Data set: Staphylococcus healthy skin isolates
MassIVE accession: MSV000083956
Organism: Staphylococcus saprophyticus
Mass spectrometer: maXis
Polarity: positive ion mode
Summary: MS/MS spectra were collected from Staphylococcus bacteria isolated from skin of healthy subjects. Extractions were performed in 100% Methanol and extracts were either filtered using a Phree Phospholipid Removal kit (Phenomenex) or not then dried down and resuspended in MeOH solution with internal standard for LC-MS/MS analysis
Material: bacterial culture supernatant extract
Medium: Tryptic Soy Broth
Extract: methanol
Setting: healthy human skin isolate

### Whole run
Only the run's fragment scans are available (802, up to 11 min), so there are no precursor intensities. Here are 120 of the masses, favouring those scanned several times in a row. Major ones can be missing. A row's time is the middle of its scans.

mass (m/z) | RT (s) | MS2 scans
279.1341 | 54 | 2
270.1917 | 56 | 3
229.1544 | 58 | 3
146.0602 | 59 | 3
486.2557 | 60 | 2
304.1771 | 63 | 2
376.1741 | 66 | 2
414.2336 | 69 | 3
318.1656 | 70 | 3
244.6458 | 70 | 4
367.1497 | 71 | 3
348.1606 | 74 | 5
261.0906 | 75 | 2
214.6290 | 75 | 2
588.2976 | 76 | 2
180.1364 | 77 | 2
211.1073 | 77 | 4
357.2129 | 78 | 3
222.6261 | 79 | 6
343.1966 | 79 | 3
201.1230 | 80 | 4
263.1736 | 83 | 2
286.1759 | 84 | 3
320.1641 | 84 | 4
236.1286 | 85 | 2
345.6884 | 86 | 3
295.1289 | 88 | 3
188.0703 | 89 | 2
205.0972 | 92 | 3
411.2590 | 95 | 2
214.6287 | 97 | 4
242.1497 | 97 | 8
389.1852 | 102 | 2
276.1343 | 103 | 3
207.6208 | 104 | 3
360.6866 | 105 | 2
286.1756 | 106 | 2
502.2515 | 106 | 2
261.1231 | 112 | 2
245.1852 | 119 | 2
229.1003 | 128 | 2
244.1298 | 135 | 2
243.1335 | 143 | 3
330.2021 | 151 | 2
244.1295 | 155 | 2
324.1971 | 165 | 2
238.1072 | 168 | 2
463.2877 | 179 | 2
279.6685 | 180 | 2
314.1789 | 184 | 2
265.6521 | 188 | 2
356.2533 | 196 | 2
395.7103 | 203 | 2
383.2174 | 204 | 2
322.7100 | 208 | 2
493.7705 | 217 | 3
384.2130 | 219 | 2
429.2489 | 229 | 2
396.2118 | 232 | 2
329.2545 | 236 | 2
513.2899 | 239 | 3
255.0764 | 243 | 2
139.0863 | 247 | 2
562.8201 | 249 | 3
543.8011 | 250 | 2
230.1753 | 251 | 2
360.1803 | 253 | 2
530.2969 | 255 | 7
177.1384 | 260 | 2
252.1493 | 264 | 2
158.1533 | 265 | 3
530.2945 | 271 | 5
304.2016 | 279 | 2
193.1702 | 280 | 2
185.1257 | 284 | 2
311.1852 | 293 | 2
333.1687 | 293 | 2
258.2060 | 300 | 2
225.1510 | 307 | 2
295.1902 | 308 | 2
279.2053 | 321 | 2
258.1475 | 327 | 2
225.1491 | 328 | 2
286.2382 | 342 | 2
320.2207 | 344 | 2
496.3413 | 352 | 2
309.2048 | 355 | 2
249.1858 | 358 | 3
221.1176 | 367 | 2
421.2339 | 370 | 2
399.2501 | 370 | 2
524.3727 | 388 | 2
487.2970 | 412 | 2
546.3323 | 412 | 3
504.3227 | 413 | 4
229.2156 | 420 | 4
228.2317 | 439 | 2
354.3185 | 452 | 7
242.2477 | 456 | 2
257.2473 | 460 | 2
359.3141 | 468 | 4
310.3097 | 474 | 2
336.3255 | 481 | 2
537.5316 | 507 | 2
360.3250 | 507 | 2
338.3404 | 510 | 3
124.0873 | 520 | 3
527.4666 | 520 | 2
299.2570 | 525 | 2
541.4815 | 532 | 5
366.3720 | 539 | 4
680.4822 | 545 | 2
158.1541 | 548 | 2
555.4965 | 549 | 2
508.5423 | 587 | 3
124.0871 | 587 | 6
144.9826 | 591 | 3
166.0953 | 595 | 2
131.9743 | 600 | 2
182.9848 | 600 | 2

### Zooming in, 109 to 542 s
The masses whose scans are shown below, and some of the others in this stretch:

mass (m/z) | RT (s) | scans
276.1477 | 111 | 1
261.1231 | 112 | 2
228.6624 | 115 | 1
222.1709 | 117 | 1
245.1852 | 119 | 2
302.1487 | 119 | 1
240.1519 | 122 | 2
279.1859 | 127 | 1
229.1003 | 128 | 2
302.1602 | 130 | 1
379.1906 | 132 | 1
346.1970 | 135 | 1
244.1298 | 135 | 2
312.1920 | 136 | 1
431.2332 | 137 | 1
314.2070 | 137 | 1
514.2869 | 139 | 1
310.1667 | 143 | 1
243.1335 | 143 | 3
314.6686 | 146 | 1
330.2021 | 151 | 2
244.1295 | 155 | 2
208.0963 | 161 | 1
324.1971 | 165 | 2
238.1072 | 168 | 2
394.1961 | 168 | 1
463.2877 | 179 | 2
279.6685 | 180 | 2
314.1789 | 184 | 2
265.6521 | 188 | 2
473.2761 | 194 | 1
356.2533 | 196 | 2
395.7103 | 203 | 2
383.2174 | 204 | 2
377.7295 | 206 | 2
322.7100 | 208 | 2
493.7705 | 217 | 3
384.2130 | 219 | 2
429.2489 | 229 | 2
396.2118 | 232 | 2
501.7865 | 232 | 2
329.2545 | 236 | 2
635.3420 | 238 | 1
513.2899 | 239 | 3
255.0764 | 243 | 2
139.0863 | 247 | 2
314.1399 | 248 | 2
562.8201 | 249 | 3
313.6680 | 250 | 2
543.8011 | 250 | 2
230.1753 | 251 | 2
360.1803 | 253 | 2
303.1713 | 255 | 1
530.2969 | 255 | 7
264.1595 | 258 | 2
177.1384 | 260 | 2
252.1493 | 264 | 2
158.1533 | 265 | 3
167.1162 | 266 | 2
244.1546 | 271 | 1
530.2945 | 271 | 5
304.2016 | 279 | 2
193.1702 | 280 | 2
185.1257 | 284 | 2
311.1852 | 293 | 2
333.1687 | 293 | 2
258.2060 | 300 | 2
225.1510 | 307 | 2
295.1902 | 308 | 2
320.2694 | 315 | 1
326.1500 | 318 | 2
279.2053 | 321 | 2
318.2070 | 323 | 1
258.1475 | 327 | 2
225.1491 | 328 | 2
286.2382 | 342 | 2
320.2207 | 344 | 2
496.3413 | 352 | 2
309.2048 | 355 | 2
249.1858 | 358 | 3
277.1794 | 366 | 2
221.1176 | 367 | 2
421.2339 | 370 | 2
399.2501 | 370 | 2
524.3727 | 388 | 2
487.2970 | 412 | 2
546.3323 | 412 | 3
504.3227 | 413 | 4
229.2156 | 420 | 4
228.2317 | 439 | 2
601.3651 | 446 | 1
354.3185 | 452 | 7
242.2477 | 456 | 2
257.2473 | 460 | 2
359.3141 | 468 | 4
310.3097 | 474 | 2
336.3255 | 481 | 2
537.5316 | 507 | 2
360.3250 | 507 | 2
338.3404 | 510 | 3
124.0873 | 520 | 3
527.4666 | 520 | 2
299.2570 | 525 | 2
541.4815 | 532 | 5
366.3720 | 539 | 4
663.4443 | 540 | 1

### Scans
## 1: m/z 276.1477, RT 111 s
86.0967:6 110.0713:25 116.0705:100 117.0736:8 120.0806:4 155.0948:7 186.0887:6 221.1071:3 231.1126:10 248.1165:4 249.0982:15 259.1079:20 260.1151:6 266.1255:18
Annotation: Fragments with one fitting formula: 116.0705 C5H10NO2+, 86.0967 C5H12N+.

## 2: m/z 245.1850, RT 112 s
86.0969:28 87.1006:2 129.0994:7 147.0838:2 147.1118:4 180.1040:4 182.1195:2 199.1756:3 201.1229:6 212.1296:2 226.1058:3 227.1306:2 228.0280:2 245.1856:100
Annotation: C12H25N2O3+; most likely C12H24N2O3 as [M+H]+. No structure assigned. Likely class: Carboxylic acids and derivatives.
Peak formulas, by exact mass: 245.1856 = C12H25N2O3+ precursor | 201.1229 = C9H17N2O3+ | 147.1118 = C6H15N2O2+ | 86.0969 = C5H12N+
Candidates for C12H24N2O3 [M+H]+, with the chance of each: Leucylleucine, CC(C)CC(N)C(=O)NC(CC(C)C)C(=O)O, p=0.15 | H-Leu-Ile-OH, CCC(C)C(NC(=O)C(N)CC(C)C)C(=O)O, p=0.07 | something else, p=0.78

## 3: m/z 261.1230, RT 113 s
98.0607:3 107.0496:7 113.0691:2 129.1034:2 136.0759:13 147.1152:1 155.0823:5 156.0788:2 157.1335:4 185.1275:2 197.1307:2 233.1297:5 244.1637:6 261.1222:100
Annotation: cyclo(tyrosyl-prolyl), O=C1NC(Cc2ccc(O)cc2)C(=O)N2CCCC12 or a close isomer (C14H16N2O3, [M+H]+). Likely class: Carboxylic acids and derivatives.
Peak formulas, by exact mass: 261.1222 = C14H17N2O3+ precursor | 233.1297 = C13H17N2O2+ | 156.0788 = C11H10N+ | 155.0823 = C7H11N2O2+ | 147.1152 = C11H15+ | 136.0759 = C8H10NO+ | 129.1034 = C6H13N2O+ | 113.0691 = C5H9N2O+ | 107.0496 = C7H7O+ | 98.0607 = C5H8NO+

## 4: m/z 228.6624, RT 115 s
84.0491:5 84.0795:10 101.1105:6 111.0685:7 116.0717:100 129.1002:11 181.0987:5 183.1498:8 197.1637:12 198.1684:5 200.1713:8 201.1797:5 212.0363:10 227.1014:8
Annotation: Not annotated.

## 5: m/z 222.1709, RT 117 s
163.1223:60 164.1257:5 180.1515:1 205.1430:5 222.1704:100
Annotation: C11H20N5+; most likely C11H19N5 as [M+H]+. No structure assigned. Likely class: Diazines.
Peak formulas, by exact mass: 222.1704 = C11H20N5+ precursor | 205.1430 = C11H17N4+ | 163.1223 = C10H15N2+

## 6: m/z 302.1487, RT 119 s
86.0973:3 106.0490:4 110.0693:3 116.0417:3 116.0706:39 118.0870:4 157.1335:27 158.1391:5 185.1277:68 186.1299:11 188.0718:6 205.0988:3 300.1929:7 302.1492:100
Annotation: Candidate ion formulas, none certain: C16H20N3O3+ 0.72. If right, neutral C16H19N3O3, [M+H]+. Under C16H20N3O3+: fragments: 205.0988 C11H13N2O2+, 188.0718 C11H10NO2+, 118.0870 C5H12NO2+, 116.0706 C5H10NO2+, 110.0693 C5H8N3+, 106.0490 C3H8NO3+, 86.0973 C5H12N+.

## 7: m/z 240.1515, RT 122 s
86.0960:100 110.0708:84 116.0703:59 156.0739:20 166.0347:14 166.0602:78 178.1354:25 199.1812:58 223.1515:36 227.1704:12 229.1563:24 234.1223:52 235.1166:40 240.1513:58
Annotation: Fragments with one fitting formula: 86.0960 C5H12N+. Commonly read as 86.0960 (leucine or isoleucine immonium), though other structures fit.

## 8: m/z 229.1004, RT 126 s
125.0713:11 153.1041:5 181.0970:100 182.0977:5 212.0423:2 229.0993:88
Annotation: Tentatively cyclo(methionylpropyl), CSCCC1NC(=O)C2CCCN2C1=O or a related isomer (C10H16N2O2S, [M+H]+).
Peak formulas, by exact mass: 229.0993 = C10H17N2O2S+ precursor | 181.0970 = C9H13N2O2+ | 125.0713 = C6H9N2O+

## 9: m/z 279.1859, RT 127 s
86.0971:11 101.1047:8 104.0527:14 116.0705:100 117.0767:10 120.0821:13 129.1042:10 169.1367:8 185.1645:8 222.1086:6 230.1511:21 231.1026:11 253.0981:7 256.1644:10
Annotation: Fragments with one fitting formula: 116.0705 C5H10NO2+, 86.0971 C5H12N+.

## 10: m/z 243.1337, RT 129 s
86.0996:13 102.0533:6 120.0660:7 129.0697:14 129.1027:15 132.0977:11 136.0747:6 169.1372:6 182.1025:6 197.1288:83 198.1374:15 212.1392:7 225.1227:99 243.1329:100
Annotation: C11H19N2O4+; most likely C11H18N2O4 as [M+H]+. No structure assigned.
Peak formulas, by exact mass: 243.1329 = C11H19N2O4+ precursor | 225.1227 = C11H17N2O3+ | 197.1288 = C10H17N2O2+ | 136.0747 = C8H10NO+ | 129.1027 = C6H13N2O+ | 129.0697 = C10H9+ | 120.0660 = C4H10NO3+ | 102.0533 = C4H8NO2+
Candidates for C11H18N2O4 [M+H]+, with the chance of each: Pyroglutamylleucine, CC(C)CC(NC(=O)C1CCC(=O)N1)C(=O)O, p=0.15 | PyroglutamylIsoleucine, CCC(C)C(NC(=O)C1CCC(=O)N1)C(=O)O, p=0.06 | something else, p=0.79

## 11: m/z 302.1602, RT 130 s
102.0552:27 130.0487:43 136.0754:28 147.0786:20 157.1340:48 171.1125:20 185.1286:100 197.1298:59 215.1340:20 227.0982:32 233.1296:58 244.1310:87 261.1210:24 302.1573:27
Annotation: Fragments with one fitting formula: 102.0552 C4H8NO2+.

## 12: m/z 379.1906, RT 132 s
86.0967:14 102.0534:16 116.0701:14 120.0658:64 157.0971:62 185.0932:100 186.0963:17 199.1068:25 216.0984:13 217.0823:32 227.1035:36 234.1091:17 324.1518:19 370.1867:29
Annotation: Best ion formula, uncertain: C16H28N4NaO5+. This ion alone may not settle the call.
Peak formulas, by exact mass: 120.0658 = C4H10NO3+ | 116.0701 = C5H10NO2+ | 86.0967 = C5H12N+

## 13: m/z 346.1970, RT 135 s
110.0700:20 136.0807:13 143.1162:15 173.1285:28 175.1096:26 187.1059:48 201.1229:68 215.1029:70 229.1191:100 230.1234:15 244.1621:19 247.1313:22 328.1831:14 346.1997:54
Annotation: C15H28N3O6+; most likely C15H27N3O6 as [M+H]+. No structure assigned. This scan alone may not settle the call.
Peak formulas, by exact mass: 346.1997 = C15H28N3O6+ precursor | 328.1831 = C15H26N3O5+ | 229.1191 = C10H17N2O4+ | 215.1029 = C9H15N2O4+ | 201.1229 = C9H17N2O3+ | 187.1059 = C8H15N2O3+ | 173.1285 = C8H17N2O2+ | 143.1162 = C7H15N2O+ | 110.0700 = C5H8N3+
Candidates for C15H27N3O6 [M+H]+, with the chance of each: Val-Asp-Leu, CC(C)CC(NC(=O)C(CC(=O)O)NC(=O)C(N)C(C)C)C(=O)O, p=0.06 | Leu-Asp-Val, CC(C)CC(N)C(=O)NC(CC(=O)O)C(=O)NC(C(=O)O)C(C)C, p=0.05 | Val-Asp-Ile, CCC(C)C(NC(=O)C(CC(=O)O)NC(=O)C(N)C(C)C)C(=O)O, p=0.04 | something else, p=0.85

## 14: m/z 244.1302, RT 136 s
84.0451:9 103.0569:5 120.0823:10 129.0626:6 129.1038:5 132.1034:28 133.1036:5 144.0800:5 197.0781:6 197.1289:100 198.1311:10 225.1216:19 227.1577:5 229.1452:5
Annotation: Best ion formula, uncertain: C10H18N3O4+. This scan alone may not settle the call.

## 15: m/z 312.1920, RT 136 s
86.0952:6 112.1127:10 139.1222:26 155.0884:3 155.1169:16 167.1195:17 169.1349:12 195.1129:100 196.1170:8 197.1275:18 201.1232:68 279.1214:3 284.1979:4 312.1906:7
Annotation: Candidate ion formulas, none certain: C15H26N3O4+ 0.27. Fragments with one fitting formula: 167.1195 C9H15N2O+, 112.1127 C7H14N+, 86.0952 C5H12N+.

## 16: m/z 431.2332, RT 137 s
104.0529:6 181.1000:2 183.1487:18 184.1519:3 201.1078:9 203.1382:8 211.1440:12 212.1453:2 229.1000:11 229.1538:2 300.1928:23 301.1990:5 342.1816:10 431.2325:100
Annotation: C19H35N4O5S+; most likely C19H34N4O5S as [M+H]+. No structure assigned. Likely class: Polypeptides. This scan alone may not settle the call.
Peak formulas, by exact mass: 431.2325 = C19H35N4O5S+ precursor | 342.1816 = C16H28N3O3S+ | 300.1928 = C14H26N3O4+ | 229.1538 = C11H21N2O3+ | 211.1440 = C11H19N2O2+ | 203.1382 = C9H19N2O3+ | 183.1487 = C10H19N2O+ | 104.0529 = C4H10NS+

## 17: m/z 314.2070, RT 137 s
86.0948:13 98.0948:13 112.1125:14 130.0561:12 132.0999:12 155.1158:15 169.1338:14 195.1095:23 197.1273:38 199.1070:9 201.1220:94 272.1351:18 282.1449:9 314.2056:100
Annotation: Best ion formula, uncertain: C15H28N3O4+. Likely class: Carboxylic acids and derivatives. This scan alone may not settle the call.
Peak formulas, by exact mass: 314.2056 = C15H28N3O4+ precursor | 201.1220 = C9H17N2O3+ | 199.1070 = C9H15N2O3+ | 197.1273 = C10H17N2O2+ | 169.1338 = C9H17N2O+ | 155.1158 = C8H15N2O+ | 132.0999 = C6H14NO2+ | 112.1125 = C7H14N+ | 98.0948 = C6H12N+ | 86.0948 = C5H12N+

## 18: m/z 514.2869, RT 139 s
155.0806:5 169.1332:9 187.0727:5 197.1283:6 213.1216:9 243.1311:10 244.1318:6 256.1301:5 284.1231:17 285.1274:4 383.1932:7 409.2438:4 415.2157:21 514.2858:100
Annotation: C23H40N5O8+; most likely C23H39N5O8 as [M+H]+. No structure assigned.
Peak formulas, by exact mass: 514.2858 = C23H40N5O8+ precursor | 415.2157 = C18H31N4O7+ | 409.2438 = C20H33N4O5+ | 284.1231 = C12H18N3O5+ | 197.1283 = C10H17N2O2+ | 187.0727 = C7H11N2O4+ | 169.1332 = C9H17N2O+ | 155.0806 = C7H11N2O2+

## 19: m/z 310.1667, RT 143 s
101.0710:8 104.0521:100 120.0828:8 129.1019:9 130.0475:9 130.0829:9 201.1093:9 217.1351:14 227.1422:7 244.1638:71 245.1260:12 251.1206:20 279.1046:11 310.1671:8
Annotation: Fragments with one fitting formula: 101.0710 C4H9N2O+.

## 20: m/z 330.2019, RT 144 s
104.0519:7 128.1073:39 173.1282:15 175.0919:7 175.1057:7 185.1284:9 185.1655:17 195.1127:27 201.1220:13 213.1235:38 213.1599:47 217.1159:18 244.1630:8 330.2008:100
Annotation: Best ion formula, uncertain: C15H28N3O5+.
Peak formulas, by exact mass: 330.2008 = C15H28N3O5+ precursor | 244.1630 = C11H22N3O3+ | 217.1159 = C9H17N2O4+ | 213.1599 = C11H21N2O2+ | 213.1235 = C10H17N2O3+ | 201.1220 = C9H17N2O3+ | 195.1127 = C10H15N2O2+ | 185.1655 = C10H21N2O+ | 185.1284 = C9H17N2O2+ | 175.1057 = C7H15N2O3+ | 173.1282 = C8H17N2O2+ | 128.1073 = C7H14NO+

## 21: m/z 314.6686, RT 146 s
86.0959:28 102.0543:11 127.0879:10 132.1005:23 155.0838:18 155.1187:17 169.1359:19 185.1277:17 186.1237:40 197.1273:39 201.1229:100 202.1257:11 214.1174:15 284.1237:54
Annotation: Fragments with one fitting formula: 102.0543 C4H8NO2+, 86.0959 C5H12N+. Commonly read as 86.0959 (leucine or isoleucine immonium), though other structures fit.

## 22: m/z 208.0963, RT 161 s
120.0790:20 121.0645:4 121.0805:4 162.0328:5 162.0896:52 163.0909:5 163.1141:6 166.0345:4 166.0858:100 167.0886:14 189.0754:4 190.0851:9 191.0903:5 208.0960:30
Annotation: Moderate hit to N-acetylphenylalanine, CC(=O)NC(Cc1ccccc1)C(=O)O; C11H13NO3 as [M+H]+. The formula is firmer than the structure. Belongs to Organic acids and derivatives > Carboxylic acids and derivatives.
Peak formulas, by exact mass: 208.0960 = C11H14NO3+ precursor | 190.0851 = C11H12NO2+ | 166.0858 = C9H12NO2+ | 162.0896 = C10H12NO+ | 120.0790 = C8H10N+

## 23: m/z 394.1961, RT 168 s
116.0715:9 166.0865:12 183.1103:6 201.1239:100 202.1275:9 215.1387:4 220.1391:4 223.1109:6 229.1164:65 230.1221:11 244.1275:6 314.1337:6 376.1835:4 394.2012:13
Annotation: C19H28N3O6+; most likely C19H27N3O6 as [M+H]+. No structure assigned.
Peak formulas, by exact mass: 394.2012 = C19H28N3O6+ precursor | 376.1835 = C19H26N3O5+ | 314.1337 = C13H20N3O6+ | 244.1275 = C10H18N3O4+ | 229.1164 = C10H17N2O4+ | 223.1109 = C16H15O+ | 215.1387 = C10H19N2O3+ | 201.1239 = C9H17N2O3+ | 166.0865 = C9H12NO2+ | 116.0715 = C5H10NO2+
Candidates for C19H27N3O6 [M+H]+, with the chance of each: Asp-Ile-Phe, CCC(C)C(NC(=O)C(N)CC(=O)O)C(=O)NC(Cc1ccccc1)C(=O)O, p=0.06 | Asp-Leu-Phe, CC(C)CC(NC(=O)C(N)CC(=O)O)C(=O)NC(Cc1ccccc1)C(=O)O, p=0.04 | something else, p=0.90

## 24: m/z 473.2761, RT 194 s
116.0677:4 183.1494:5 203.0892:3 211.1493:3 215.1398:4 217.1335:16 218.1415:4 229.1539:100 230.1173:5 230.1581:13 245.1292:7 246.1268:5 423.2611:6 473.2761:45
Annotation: C25H37N4O5+; most likely C25H36N4O5 as [M+H]+. No structure assigned. Likely class: Polypeptides.
Peak formulas, by exact mass: 473.2761 = C25H37N4O5+ precursor | 423.2611 = C21H35N4O5+ | 246.1268 = C18H16N+ | 230.1173 = C14H16NO2+ | 229.1539 = C11H21N2O3+ | 217.1335 = C13H17N2O+ | 183.1494 = C10H19N2O+
Candidates for C25H36N4O5 [M+H]+, with the chance of each: CCC(C)C(NC(=O)C1CCCN1C(=O)C(Cc1ccccc1)NC(=O)C1CCCN1)C(=O)O (in silico), p=0.19 | CC(C)CC(NC(=O)C1CCCN1C(=O)C(Cc1ccccc1)NC(=O)C1CCCN1)C(=O)O (in silico), p=0.03 | something else, p=0.78

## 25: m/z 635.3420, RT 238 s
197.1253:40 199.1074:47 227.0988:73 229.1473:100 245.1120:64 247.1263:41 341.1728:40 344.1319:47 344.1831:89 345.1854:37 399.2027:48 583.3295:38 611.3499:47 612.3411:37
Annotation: Unassigned.

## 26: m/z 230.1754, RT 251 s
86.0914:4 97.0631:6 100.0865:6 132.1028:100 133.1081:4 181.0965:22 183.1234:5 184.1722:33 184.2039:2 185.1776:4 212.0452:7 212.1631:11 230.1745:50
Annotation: C12H24NO3+; most likely C12H23NO3 as [M+H]+. No structure assigned. Likely class: Carboxylic acids and derivatives.
Peak formulas, by exact mass: 230.1745 = C12H24NO3+ precursor | 212.1631 = C12H22NO2+ | 132.1028 = C6H14NO2+ | 97.0631 = C6H9O+

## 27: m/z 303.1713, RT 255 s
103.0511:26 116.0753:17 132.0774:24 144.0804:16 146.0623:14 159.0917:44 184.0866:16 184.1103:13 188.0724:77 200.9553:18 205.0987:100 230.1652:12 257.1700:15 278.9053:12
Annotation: [M+H]+ of C17H22N2O3; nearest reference CCCCCC(=O)NC(Cc1c[nH]c2ccccc12)C(=O)O, or a close isomer.
Peak formulas, by exact mass: 188.0724 = C11H10NO2+ | 159.0917 = C10H11N2+ | 144.0804 = C10H10N+

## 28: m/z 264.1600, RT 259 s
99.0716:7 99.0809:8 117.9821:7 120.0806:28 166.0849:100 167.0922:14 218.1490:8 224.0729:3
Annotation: [M+H]+ of C15H21NO3. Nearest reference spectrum Phe-C6:0, CCCCCC(=O)NC(Cc1ccccc1)C(=O)O; the fit is partial, so an isomer is as likely.
Peak formulas, by exact mass: 166.0849 = C9H12NO2+ | 120.0806 = C8H10N+ | 99.0809 = C6H11O+

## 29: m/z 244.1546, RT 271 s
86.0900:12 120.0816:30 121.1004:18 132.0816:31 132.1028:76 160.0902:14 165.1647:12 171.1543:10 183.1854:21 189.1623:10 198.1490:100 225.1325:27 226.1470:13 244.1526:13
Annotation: Ion formula C12H22NO4+; adduct and structure open.
Peak formulas, by exact mass: 244.1526 = C12H22NO4+ precursor | 198.1490 = C11H20NO2+ | 132.1028 = C6H14NO2+ | 132.0816 = C9H10N+ | 121.1004 = C9H13+ | 120.0816 = C8H10N+

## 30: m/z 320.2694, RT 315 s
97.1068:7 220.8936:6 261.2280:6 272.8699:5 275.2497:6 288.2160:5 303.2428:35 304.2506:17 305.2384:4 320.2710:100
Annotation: C19H34N3O+; most likely C19H33N3O as [M+H]+. No structure assigned.
Peak formulas, by exact mass: 320.2710 = C19H34N3O+ precursor | 303.2428 = C19H31N2O+ | 275.2497 = C18H31N2+
Candidates for C19H33N3O [M+H]+, with the chance of each: CC(C)CC(CCN(C(C)C)C(C)C)(C(N)=O)c1ccccn1, p=0.23 | 3-tetradecylpyrazine-2-carboxamide, CCCCCCCCCCCCCCc1nccnc1C(N)=O, p=0.06 | something else, p=0.71

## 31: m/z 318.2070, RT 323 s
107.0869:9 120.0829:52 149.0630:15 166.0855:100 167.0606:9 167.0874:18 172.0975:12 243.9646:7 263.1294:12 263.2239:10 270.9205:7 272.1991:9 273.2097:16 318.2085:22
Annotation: Ion formula C19H28NO3+; adduct and structure open. Likely class: Carboxylic acids and derivatives.
Peak formulas, by exact mass: 318.2085 = C19H28NO3+ precursor | 272.1991 = C18H26NO+ | 172.0975 = C8H14NO3+ | 166.0855 = C9H12NO2+ | 107.0869 = C8H11+

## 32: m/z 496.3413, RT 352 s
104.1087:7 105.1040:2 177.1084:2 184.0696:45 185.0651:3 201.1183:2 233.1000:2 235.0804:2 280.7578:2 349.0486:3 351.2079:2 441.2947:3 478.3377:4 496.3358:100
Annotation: Best ion formula, uncertain: C24H51NO7P+.

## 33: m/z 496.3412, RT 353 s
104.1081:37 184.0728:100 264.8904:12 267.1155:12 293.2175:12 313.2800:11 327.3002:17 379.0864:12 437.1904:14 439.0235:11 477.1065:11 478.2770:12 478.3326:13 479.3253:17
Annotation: [M+H]+ of LPC 16:0, C24H50NO7P (rule-based lipid annotation).
Peak formulas, by exact mass: 478.3326 = C24H49NO6P+ | 184.0728 = C5H15NO4P+ | 104.1081 = C5H14NO+

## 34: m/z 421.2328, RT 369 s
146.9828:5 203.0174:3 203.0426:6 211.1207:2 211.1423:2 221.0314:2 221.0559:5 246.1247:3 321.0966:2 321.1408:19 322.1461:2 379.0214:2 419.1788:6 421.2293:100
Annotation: Tri(butoxyethyl)phosphate, CCCCOCCOP(=O)(OCCOCCCC)OCCOCCCC or a close isomer (C18H39O7P, [M+Na]+). Likely class: Organic phosphoric acids and derivatives.
Peak formulas, by exact mass: 421.2293 = C18H39NaO7P+ precursor | 321.1408 = C12H27NaO6P+ | 203.0426 = C6H13NaO4P+
Candidates for C18H39O7P [M+Na]+, with the chance of each: Tri(butoxyethyl)phosphate, CCCCOCCOP(=O)(OCCOCCCC)OCCOCCCC, p=0.58 | something else, p=0.42

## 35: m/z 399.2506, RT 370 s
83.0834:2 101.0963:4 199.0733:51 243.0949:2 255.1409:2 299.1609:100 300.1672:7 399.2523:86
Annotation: Elutes with scan 34, and together they fit one molecule, C18H39O7P, as [M+Na]+ there and [M+H]+ here. Neutral formula C18H39O7P ([M+H]+); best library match Tri(butoxyethyl)phosphate, SMILES CCCCOCCOP(=O)(OCCOCCCC)OCCOCCCC. The spectrum does not separate it from CCCCOC(C)OP(=O)(OC(C)OCCCC)OC(C)OCCCC. (Organic phosphoric acids and derivatives).
Peak formulas, by exact mass: 399.2523 = C18H40O7P+ precursor | 299.1609 = C12H28O6P+ | 101.0963 = C6H13O+

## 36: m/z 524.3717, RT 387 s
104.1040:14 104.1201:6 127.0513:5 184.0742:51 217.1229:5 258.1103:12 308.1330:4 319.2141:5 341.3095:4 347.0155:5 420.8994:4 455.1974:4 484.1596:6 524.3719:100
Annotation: Ion formula C26H55NO7P+; adduct and structure open. Likely class: Glycerophospholipids.
Peak formulas, by exact mass: 524.3719 = C26H55NO7P+ precursor | 217.1229 = C14H17O2+ | 127.0513 = C3H12O3P+

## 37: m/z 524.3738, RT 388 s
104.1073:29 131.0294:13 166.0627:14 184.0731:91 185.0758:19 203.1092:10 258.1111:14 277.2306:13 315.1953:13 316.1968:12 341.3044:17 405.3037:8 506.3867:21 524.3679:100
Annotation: Ion formula C26H55NO7P+; adduct and structure open. Likely class: Glycerophospholipids.
Peak formulas, by exact mass: 524.3679 = C26H55NO7P+ precursor | 405.3037 = C25H41O4+ | 341.3044 = C21H41O3+ | 315.1953 = C13H32O6P+ | 184.0731 = C5H15NO4P+ | 166.0627 = C5H13NO3P+ | 104.1073 = C5H14NO+

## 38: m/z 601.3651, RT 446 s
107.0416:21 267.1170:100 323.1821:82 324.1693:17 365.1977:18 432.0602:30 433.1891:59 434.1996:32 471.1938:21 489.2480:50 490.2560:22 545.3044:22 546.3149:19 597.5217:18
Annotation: Losses from the precursor: C4H8 to 545.3044.

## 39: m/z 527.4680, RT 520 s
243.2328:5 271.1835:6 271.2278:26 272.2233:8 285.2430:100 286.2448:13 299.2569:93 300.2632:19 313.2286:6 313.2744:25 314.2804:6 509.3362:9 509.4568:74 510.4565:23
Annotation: Best ion formula, uncertain: C32H63O5+.
Peak formulas, by exact mass: 509.4568 = C32H61O4+ | 313.2744 = C19H37O3+ | 299.2569 = C18H35O3+ | 285.2430 = C17H33O3+ | 271.2278 = C16H31O3+ | 243.2328 = C15H31O2+

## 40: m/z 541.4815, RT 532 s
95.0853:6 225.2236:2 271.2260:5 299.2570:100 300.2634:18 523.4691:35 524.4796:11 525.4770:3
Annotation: C33H65O5+; most likely C33H64O5 as [M+H]+. No structure assigned. Likely class: Glycerolipids.
Peak formulas, by exact mass: 523.4691 = C33H63O4+ | 299.2570 = C18H35O3+ | 271.2260 = C16H31O3+ | 95.0853 = C7H11+

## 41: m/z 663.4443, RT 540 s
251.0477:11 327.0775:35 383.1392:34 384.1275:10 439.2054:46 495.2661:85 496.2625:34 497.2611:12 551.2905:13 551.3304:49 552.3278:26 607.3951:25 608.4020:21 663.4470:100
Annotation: Likely Tris(2,4-di-tert-butylphenyl)phosphate, CC(C)(C)c1ccc(OP(=O)(Oc2ccc(C(C)(C)C)cc2C(C)(C)C)Oc2ccc(C(C)(C)C)cc2C(C)(C)C)c(C(C)(C)C)c1 (C42H63O4P, [M+H]+). Likely class: Organic phosphoric acids and derivatives.
Peak formulas, by exact mass: 663.4470 = C42H64O4P+ precursor | 607.3951 = C38H56O4P+ | 551.3304 = C34H48O4P+ | 495.2661 = C30H40O4P+ | 439.2054 = C26H32O4P+ | 383.1392 = C22H24O4P+
Candidates for C42H63O4P [M+H]+, with the chance of each: Tris(2,4-di-tert-butylphenyl)phosphate, CC(C)(C)c1ccc(OP(=O)(Oc2ccc(C(C)(C)C)cc2C(C)(C)C)Oc2ccc(C(C)(C)C)cc2C(C)(C)C)c(C(C)(C)C)c1, p=0.80 | something else, p=0.20

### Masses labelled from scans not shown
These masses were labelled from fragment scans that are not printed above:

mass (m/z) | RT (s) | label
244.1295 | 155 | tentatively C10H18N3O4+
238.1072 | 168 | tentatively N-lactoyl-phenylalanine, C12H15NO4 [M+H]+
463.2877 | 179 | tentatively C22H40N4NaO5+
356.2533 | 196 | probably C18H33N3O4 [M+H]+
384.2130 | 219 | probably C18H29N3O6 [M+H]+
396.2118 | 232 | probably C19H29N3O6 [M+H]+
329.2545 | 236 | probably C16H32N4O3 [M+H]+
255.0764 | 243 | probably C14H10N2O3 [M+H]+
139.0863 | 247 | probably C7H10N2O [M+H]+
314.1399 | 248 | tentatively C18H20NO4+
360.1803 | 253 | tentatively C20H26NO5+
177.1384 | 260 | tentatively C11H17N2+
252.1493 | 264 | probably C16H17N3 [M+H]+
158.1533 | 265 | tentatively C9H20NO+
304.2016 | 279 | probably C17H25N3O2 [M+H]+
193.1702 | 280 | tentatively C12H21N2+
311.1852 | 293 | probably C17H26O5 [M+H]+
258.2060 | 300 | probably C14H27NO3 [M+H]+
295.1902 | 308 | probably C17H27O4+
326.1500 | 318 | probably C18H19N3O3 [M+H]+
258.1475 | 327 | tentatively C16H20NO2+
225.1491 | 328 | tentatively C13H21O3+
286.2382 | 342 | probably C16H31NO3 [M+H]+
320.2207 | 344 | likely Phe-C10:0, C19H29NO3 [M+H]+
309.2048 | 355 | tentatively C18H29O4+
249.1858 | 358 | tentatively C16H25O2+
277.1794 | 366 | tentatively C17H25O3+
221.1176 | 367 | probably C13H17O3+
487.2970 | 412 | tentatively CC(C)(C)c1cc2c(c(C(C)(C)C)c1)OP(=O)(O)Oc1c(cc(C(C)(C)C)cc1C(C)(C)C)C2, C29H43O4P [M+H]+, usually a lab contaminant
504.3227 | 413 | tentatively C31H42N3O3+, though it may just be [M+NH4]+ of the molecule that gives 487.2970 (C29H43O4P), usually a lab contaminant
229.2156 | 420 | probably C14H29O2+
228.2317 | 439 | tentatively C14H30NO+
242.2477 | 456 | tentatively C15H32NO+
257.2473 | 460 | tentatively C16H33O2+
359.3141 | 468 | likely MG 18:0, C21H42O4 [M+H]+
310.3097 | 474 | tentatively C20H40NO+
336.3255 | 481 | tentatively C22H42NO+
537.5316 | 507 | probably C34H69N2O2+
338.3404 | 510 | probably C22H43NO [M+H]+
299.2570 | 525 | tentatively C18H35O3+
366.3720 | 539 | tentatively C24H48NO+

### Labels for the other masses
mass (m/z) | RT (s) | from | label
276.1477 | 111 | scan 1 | unknown
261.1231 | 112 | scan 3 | cyclo(tyrosyl-prolyl) or an isomer, C14H16N2O3 [M+H]+
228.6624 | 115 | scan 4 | unknown
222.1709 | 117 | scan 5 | probably C11H19N5 [M+H]+
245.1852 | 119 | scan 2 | probably C12H24N2O3 [M+H]+
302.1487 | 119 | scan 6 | unknown
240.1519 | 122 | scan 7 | unknown
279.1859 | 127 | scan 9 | unknown
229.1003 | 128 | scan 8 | tentatively cyclo(methionylpropyl) or an isomer, C10H16N2O2S [M+H]+
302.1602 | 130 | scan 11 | unknown
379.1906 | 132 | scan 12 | tentatively C16H28N4NaO5+
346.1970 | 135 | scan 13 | probably C15H27N3O6 [M+H]+
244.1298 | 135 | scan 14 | tentatively C10H18N3O4+
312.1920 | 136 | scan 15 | unknown
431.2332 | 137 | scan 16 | probably C19H34N4O5S [M+H]+
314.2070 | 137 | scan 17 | tentatively C15H28N3O4+
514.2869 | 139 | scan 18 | probably C23H39N5O8 [M+H]+
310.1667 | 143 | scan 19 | unknown
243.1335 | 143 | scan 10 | probably C11H18N2O4 [M+H]+
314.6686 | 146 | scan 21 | unknown
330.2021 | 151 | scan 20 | tentatively C15H28N3O5+
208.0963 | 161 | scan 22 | tentatively N-acetylphenylalanine or an isomer, C11H13NO3 [M+H]+
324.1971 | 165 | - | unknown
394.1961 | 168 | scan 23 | probably C19H27N3O6 [M+H]+
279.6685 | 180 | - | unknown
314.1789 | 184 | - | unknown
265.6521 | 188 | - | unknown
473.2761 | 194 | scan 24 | probably C25H36N4O5 [M+H]+
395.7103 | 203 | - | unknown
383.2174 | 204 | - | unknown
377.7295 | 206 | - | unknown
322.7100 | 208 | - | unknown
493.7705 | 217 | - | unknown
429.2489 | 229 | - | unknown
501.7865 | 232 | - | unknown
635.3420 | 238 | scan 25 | unknown
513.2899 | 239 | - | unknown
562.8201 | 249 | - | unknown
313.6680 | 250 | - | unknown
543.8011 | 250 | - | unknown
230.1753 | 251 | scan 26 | probably C12H23NO3 [M+H]+
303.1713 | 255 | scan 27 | tentatively CCCCCC(=O)NC(Cc1c[nH]c2ccccc12)C(=O)O or an isomer, C17H22N2O3 [M+H]+
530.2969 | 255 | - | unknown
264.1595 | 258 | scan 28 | tentatively Phe-C6:0 or an isomer, C15H21NO3 [M+H]+
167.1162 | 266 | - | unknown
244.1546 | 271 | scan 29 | C12H22NO4+
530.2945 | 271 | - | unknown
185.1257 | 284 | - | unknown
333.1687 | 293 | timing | probably [M+Na]+ of the molecule that gives 311.1852 (C17H26O5)
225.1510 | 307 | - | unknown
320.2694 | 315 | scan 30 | probably C19H33N3O [M+H]+
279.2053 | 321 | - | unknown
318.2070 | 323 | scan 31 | C19H28NO3+
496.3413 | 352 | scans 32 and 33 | LPC 16:0, C24H50NO7P [M+H]+
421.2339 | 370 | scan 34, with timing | probably [M+Na]+ of the molecule that gives 399.2501 (putatively Tri(butoxyethyl)phosphate or an isomer), usually a lab contaminant
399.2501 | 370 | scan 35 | putatively Tri(butoxyethyl)phosphate or an isomer, C18H39O7P [M+H]+, usually a lab contaminant
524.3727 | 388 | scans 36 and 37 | C26H55NO7P+
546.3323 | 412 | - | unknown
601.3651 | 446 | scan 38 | unknown
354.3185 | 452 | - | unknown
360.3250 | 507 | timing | probably [M+Na]+ of the molecule that gives 338.3404 (C22H43NO)
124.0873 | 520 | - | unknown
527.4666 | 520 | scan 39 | tentatively C32H63O5+
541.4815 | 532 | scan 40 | probably C33H64O5 [M+H]+
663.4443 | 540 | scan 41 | likely Tris(2,4-di-tert-butylphenyl)phosphate, C42H63O4P [M+H]+, usually a lab contaminant

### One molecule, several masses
- At 293 s, 2 masses probably come from one molecule, C17H26O5: 311.1852 [M+H]+ and 333.1687 [M+Na]+.
- At 370 s, 2 masses probably come from one molecule, putatively Tri(butoxyethyl)phosphate or an isomer (C18H39O7P), usually a lab contaminant: 399.2501 [M+H]+ and 421.2339 [M+Na]+.
- At 510 s, 2 masses probably come from one molecule, C22H43NO: 338.3404 [M+H]+ and 360.3250 [M+Na]+.